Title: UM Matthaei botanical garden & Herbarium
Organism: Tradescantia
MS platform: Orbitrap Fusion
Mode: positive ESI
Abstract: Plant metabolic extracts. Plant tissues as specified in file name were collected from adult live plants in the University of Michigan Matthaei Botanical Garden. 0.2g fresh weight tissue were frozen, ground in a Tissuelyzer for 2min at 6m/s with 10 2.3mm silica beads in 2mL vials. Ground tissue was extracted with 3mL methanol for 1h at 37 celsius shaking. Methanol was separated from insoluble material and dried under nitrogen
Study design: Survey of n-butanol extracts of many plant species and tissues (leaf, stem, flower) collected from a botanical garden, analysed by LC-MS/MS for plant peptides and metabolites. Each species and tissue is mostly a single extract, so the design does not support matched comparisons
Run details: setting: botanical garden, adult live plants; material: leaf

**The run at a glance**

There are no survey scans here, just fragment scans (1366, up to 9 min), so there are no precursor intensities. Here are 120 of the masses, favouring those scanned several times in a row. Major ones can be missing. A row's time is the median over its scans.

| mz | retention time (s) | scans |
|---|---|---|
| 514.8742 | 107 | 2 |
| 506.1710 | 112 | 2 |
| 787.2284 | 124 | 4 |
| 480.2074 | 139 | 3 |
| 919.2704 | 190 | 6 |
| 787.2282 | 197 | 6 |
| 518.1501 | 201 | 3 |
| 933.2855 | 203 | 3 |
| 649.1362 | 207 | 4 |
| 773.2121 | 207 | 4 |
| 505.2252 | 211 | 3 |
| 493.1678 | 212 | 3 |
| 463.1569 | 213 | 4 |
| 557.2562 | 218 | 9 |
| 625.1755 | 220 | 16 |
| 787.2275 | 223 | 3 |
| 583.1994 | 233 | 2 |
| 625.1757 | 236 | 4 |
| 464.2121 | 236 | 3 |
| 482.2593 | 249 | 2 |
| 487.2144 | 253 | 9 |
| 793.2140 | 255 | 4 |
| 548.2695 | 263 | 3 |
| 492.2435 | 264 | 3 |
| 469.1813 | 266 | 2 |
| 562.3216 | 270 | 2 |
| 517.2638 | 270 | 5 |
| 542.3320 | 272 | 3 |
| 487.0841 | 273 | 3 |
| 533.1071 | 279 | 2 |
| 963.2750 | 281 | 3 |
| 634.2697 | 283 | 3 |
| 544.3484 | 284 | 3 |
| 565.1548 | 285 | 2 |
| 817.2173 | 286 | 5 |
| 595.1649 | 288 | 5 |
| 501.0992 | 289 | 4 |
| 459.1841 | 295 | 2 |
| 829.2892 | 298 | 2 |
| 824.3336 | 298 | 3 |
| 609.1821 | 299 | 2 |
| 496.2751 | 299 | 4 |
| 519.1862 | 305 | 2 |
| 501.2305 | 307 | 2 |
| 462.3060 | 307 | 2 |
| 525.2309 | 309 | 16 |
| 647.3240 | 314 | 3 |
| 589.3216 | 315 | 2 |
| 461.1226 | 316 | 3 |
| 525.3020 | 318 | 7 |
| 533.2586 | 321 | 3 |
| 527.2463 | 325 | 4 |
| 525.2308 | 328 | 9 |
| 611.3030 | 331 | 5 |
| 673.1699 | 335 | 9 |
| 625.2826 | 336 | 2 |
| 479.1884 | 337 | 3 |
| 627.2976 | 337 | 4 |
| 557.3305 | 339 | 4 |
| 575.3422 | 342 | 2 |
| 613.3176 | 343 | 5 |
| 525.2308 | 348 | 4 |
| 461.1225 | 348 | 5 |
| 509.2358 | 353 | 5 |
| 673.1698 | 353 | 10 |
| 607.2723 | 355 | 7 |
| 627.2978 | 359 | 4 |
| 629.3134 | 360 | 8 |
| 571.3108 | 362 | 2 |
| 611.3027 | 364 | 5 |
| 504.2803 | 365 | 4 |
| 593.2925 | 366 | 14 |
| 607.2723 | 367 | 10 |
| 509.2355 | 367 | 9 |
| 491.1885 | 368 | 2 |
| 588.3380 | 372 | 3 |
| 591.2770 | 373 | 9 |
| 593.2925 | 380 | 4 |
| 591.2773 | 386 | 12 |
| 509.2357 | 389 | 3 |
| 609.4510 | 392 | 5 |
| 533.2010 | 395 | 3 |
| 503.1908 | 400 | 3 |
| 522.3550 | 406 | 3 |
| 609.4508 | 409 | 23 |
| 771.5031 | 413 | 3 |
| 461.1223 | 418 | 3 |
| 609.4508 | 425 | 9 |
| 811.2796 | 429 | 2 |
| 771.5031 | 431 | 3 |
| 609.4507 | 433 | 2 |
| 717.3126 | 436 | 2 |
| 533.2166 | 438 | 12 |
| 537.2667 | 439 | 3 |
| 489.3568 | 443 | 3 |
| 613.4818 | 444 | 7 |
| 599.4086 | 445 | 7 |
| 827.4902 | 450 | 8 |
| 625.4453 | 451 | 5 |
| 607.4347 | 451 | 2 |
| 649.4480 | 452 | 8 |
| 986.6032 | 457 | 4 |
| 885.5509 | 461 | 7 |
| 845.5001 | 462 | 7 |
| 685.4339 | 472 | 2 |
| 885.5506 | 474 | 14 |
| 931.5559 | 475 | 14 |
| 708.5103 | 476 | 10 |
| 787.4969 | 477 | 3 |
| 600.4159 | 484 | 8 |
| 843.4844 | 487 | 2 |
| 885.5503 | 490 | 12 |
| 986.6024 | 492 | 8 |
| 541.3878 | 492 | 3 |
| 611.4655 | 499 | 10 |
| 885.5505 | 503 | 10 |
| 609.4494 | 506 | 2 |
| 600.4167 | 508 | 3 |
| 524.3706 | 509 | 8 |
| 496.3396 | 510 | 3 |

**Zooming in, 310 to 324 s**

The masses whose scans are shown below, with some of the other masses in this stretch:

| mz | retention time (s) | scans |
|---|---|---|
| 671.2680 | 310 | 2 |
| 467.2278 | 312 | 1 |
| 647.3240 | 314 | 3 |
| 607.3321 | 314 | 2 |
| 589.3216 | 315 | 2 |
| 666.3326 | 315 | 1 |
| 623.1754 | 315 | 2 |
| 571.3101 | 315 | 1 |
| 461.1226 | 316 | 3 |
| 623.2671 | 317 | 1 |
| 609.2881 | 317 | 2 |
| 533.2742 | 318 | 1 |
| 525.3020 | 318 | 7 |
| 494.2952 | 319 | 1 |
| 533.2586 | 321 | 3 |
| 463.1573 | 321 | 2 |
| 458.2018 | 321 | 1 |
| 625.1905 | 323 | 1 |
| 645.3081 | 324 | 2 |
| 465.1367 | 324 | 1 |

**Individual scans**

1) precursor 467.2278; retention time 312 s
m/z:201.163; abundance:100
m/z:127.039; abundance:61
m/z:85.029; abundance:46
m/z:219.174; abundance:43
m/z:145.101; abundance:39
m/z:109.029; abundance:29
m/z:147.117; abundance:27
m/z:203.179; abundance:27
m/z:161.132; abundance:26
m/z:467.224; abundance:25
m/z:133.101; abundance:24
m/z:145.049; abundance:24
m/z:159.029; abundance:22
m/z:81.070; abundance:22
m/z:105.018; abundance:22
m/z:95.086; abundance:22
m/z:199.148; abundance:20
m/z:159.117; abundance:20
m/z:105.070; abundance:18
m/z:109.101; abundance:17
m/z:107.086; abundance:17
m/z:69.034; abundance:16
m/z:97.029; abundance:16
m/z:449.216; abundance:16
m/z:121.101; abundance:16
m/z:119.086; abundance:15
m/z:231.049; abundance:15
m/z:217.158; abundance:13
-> Assigned ions: 219.174 C15H23O+, 201.163 C15H21+, 127.039 C6H7O3+, 85.029 C4H5O2+. Composition C24H35O9+; not identified further. Estimated probability 0.99. Class: Prenol lipids.

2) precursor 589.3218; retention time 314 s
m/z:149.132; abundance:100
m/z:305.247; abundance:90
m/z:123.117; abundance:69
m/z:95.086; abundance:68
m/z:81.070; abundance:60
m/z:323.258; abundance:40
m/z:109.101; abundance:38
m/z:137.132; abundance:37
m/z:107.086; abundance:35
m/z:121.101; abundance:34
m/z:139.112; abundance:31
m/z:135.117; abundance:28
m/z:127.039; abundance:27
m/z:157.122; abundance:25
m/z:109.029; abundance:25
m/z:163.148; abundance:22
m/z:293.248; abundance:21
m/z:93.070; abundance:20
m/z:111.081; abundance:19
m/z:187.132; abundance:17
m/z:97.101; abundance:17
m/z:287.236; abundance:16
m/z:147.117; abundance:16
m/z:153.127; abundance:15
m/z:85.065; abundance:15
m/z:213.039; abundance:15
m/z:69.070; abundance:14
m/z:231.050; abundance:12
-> Peaks explained: 149.132 C11H17+, 123.117 C9H15+, 95.086 C7H11+, 81.070 C6H9+. Ion C29H49O12+, likely [M+H]+ of C29H48O12; structure open. Estimated probability 0.91. Class: Prenol lipids.

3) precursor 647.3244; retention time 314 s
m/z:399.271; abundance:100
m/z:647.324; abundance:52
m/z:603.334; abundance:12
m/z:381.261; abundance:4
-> Best ion formula, uncertain: C29H52NaO14+. Another ion of the same compound would help confirm this.

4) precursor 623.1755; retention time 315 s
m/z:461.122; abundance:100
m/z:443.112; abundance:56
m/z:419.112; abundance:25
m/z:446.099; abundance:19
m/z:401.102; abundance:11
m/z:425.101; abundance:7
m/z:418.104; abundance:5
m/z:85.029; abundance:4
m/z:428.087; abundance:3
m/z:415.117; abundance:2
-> Ion C32H31O13+, likely [M+H]+ of C32H30O13; structure open.

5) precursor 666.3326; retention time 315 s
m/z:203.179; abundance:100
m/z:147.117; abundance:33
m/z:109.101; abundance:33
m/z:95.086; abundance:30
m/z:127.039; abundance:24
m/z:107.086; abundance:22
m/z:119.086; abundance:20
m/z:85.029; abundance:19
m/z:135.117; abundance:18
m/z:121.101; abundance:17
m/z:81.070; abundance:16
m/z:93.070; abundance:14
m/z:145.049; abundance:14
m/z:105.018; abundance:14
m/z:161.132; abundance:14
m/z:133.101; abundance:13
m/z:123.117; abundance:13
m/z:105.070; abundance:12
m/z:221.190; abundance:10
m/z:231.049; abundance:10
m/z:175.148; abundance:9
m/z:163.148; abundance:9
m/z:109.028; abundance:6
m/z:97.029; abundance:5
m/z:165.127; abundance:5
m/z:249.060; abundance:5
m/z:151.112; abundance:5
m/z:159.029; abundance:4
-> Fragment formulas: 203.179 C15H23+, 147.117 C11H15+. Ion C30H52NO15+, likely [M+NH4]+ of C30H48O15; structure open. Estimated probability 0.99.

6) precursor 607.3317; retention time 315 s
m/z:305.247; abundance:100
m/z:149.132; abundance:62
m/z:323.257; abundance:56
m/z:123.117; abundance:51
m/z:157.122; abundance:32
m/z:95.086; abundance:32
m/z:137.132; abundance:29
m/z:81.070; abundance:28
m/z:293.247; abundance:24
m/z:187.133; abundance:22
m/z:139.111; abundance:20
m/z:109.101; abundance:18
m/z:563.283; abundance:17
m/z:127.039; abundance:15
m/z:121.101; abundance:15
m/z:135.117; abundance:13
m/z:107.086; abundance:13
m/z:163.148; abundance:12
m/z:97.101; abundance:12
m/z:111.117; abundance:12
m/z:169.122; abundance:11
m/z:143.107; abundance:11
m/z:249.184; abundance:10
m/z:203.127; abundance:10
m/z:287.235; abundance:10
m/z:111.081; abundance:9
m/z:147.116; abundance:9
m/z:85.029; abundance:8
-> Composition C29H51O13+; not identified further. Another ion of the same compound would help confirm this. Estimated probability 0.92.

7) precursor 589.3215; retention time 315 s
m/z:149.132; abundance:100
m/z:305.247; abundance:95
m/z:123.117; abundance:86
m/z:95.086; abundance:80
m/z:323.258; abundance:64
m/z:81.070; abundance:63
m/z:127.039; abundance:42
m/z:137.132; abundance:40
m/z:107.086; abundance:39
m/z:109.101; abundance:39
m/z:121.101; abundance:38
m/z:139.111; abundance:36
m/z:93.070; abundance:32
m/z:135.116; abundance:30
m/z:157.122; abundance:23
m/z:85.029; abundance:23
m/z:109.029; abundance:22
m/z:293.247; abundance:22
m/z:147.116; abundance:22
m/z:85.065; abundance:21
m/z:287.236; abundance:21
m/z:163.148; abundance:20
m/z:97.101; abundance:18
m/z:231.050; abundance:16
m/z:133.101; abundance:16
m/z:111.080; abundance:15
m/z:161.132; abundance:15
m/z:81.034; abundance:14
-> Fragment formulas: 323.258 C20H35O3+, 149.132 C11H17+, 123.117 C9H15+, 95.086 C7H11+. Ion C29H49O12+, likely [M+H]+ of C29H48O12; structure open. Estimated probability 0.92. Class: Prenol lipids.

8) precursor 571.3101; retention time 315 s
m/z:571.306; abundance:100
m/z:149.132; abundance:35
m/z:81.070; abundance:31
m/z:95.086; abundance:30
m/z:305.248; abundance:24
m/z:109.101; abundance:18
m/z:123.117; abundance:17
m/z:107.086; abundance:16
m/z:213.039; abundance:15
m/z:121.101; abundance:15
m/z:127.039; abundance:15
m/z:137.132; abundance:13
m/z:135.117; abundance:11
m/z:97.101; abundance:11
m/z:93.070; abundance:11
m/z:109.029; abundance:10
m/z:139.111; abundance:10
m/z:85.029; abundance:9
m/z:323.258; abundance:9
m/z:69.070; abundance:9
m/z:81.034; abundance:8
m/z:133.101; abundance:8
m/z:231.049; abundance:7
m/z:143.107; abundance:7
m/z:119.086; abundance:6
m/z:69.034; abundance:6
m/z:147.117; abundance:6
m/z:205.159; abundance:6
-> Comes out with scan 2, and together they fit one molecule, C29H48O12, as [M+H]+ there and [M+H-H2O]+ here. Without that clue: Fragments with one fitting formula: 123.117 C9H15+, 109.101 C8H13+, 107.086 C8H11+, 95.086 C7H11+, 81.070 C6H9+.

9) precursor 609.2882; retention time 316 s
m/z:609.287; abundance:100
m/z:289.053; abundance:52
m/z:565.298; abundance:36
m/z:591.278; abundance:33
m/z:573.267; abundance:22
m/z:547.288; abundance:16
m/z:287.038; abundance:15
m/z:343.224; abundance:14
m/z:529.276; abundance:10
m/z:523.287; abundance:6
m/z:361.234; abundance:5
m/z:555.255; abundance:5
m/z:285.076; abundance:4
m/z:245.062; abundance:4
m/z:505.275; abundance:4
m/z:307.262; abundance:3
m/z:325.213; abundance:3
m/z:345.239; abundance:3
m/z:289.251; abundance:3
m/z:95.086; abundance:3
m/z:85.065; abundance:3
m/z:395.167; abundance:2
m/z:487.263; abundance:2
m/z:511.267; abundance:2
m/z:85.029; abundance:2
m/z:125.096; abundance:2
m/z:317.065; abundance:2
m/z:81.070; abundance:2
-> Ion C29H46NaO12+, likely [M+Na]+ of C29H46O12; structure open. Estimated probability 0.97.

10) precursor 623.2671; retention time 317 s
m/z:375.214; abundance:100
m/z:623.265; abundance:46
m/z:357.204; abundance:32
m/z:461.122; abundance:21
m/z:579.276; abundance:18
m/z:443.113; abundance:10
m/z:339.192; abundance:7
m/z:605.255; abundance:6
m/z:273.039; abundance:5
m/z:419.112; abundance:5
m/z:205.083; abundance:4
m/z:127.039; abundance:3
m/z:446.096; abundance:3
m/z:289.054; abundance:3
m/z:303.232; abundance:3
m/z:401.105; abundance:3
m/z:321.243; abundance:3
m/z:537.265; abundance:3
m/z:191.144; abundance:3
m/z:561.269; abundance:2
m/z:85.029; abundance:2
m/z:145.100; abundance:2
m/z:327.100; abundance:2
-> Fragments: 357.204 C20H30NaO4+, 205.083 C10H14NaO3+. Best ion formula, uncertain: C29H44NaO13+.

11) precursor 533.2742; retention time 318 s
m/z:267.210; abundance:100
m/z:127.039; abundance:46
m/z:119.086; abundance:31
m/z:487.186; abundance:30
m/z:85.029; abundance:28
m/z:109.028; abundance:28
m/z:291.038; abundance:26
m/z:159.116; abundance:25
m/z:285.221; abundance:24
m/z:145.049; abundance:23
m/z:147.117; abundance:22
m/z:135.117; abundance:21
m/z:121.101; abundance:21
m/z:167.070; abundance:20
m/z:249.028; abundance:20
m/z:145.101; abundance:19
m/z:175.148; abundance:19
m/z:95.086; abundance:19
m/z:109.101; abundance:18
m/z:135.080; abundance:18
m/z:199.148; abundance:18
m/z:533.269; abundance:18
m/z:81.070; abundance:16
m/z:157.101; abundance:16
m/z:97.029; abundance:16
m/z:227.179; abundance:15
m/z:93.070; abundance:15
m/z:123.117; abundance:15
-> Composition C29H41O9+; not identified further. Estimated probability 0.97.

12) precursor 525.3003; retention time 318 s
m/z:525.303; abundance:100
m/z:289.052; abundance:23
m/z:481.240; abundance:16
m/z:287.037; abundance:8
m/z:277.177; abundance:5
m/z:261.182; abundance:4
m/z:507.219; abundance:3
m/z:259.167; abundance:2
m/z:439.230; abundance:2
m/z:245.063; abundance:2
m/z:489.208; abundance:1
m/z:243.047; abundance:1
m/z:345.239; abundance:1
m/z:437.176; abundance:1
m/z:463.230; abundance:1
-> Peaks explained: 277.177 C15H26NaO3+, 261.182 C15H26NaO2+, 259.167 C15H24NaO2+, 245.063 C8H14NaO7+. Ion C26H46NaO9+, likely [M+Na]+ of C26H46O9; structure open.

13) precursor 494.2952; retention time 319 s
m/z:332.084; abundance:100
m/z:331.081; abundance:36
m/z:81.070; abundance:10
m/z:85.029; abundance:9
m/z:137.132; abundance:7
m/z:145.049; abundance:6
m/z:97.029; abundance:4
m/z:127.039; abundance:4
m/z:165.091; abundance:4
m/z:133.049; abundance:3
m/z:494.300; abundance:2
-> Composition C23H44NO10+; not identified further. A better scan would help confirm this. Some main peaks are unassigned, so the spectrum may be mixed.

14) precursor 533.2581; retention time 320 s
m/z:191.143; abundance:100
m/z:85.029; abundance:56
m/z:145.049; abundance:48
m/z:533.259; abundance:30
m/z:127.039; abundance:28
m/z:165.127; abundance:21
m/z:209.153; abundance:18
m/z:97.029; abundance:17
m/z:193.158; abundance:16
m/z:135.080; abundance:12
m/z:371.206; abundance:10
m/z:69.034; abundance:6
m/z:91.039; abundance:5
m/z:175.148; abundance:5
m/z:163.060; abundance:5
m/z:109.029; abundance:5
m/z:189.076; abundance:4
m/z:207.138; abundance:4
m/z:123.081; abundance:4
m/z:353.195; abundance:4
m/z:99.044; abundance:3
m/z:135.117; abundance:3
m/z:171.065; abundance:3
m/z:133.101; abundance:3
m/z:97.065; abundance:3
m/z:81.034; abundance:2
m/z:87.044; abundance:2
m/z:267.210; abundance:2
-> Fragments: 191.143 C13H19O+, 145.049 C6H9O4+, 127.039 C6H7O3+, 85.029 C4H5O2+. Composition C25H41O12+; not identified further. Estimated probability 0.98.

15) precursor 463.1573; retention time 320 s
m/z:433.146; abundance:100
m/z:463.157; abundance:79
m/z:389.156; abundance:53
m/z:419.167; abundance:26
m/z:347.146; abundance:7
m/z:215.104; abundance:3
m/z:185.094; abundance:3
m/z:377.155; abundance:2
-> Ion C21H28NaO10+, likely [M+Na]+ of C21H28O10; structure open.

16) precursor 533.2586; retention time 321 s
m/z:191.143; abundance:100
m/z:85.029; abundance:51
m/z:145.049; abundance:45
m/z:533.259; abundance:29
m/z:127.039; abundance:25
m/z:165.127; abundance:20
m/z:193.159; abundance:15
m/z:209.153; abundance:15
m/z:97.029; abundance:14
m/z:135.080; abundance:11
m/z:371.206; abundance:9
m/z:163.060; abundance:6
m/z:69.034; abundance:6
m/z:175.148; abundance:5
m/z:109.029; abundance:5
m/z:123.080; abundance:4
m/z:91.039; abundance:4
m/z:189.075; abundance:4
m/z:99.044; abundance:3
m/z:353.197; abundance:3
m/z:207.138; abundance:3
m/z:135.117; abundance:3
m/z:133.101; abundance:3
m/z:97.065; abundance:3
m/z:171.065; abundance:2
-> Assigned product ions: 193.159 C13H21O+, 191.143 C13H19O+, 165.127 C11H17O+, 145.049 C6H9O4+, 127.039 C6H7O3+, 85.029 C4H5O2+. Composition C25H41O12+; not identified further. Estimated probability 0.98.

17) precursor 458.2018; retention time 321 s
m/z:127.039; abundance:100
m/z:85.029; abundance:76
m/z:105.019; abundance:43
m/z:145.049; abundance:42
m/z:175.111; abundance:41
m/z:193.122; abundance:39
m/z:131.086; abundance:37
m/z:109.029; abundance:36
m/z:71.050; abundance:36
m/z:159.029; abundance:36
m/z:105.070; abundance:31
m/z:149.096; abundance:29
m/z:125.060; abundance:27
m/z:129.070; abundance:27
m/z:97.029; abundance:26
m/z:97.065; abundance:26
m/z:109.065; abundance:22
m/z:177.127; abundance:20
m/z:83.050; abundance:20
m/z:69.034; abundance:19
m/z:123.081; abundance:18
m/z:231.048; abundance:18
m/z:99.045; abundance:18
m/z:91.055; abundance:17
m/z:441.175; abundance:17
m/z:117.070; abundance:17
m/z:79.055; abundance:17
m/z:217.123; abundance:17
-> Elutes with scan 15, and together they fit one molecule, C21H28O10, as [M+Na]+ there and [M+NH4]+ here. The ion is then C21H32NO10+.

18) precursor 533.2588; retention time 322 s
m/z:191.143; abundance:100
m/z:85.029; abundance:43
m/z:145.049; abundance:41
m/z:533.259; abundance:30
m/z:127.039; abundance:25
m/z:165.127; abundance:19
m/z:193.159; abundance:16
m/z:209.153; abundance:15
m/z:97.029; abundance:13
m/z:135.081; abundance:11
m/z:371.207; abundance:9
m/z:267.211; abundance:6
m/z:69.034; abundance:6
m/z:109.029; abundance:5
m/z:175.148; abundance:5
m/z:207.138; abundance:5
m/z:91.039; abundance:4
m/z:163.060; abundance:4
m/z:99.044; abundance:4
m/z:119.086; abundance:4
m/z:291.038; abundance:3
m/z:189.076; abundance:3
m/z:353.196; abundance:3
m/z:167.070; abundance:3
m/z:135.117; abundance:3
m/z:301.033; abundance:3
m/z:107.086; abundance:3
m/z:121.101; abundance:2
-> Assigned ions: 191.143 C13H19O+, 145.049 C6H9O4+, 85.029 C4H5O2+. Composition C25H41O12+; not identified further. Estimated probability 0.98.

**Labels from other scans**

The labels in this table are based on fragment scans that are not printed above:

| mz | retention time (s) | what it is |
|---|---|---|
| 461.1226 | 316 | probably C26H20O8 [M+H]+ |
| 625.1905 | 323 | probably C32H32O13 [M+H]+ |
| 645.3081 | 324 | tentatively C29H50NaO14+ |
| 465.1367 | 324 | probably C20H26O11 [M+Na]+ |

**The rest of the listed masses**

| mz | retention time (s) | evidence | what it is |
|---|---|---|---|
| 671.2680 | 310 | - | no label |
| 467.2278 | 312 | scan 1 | C24H35O9+ |
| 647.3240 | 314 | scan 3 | tentatively C29H52NaO14+ |
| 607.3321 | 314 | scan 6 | probably C29H51O13+ |
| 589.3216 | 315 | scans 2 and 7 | probably C29H48O12 [M+H]+ |
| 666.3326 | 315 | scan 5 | probably C30H48O15 [M+NH4]+ |
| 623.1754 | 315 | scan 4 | probably C32H30O13 [M+H]+ |
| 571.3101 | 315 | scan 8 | no label |
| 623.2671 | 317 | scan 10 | tentatively C29H44NaO13+ |
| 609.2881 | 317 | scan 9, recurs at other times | probably C29H46O12 [M+Na]+ (perhaps background, or a peak's tail) |
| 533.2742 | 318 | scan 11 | C29H41O9+ |
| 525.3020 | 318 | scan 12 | probably C26H46O9 [M+Na]+ |
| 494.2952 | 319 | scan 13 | probably C23H44NO10+ (the spectrum may be mixed) |
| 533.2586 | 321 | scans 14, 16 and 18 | C25H41O12+ |
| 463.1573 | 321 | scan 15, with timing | probably [M+Na]+ of the molecule that gives 458.2018 (C21H28O10) |
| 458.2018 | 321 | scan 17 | probably C21H28O10 [M+NH4]+ |

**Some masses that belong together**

- At 321 s, 2 masses probably come from one molecule, C21H28O10: 458.2018 [M+NH4]+ and 463.1573 [M+Na]+.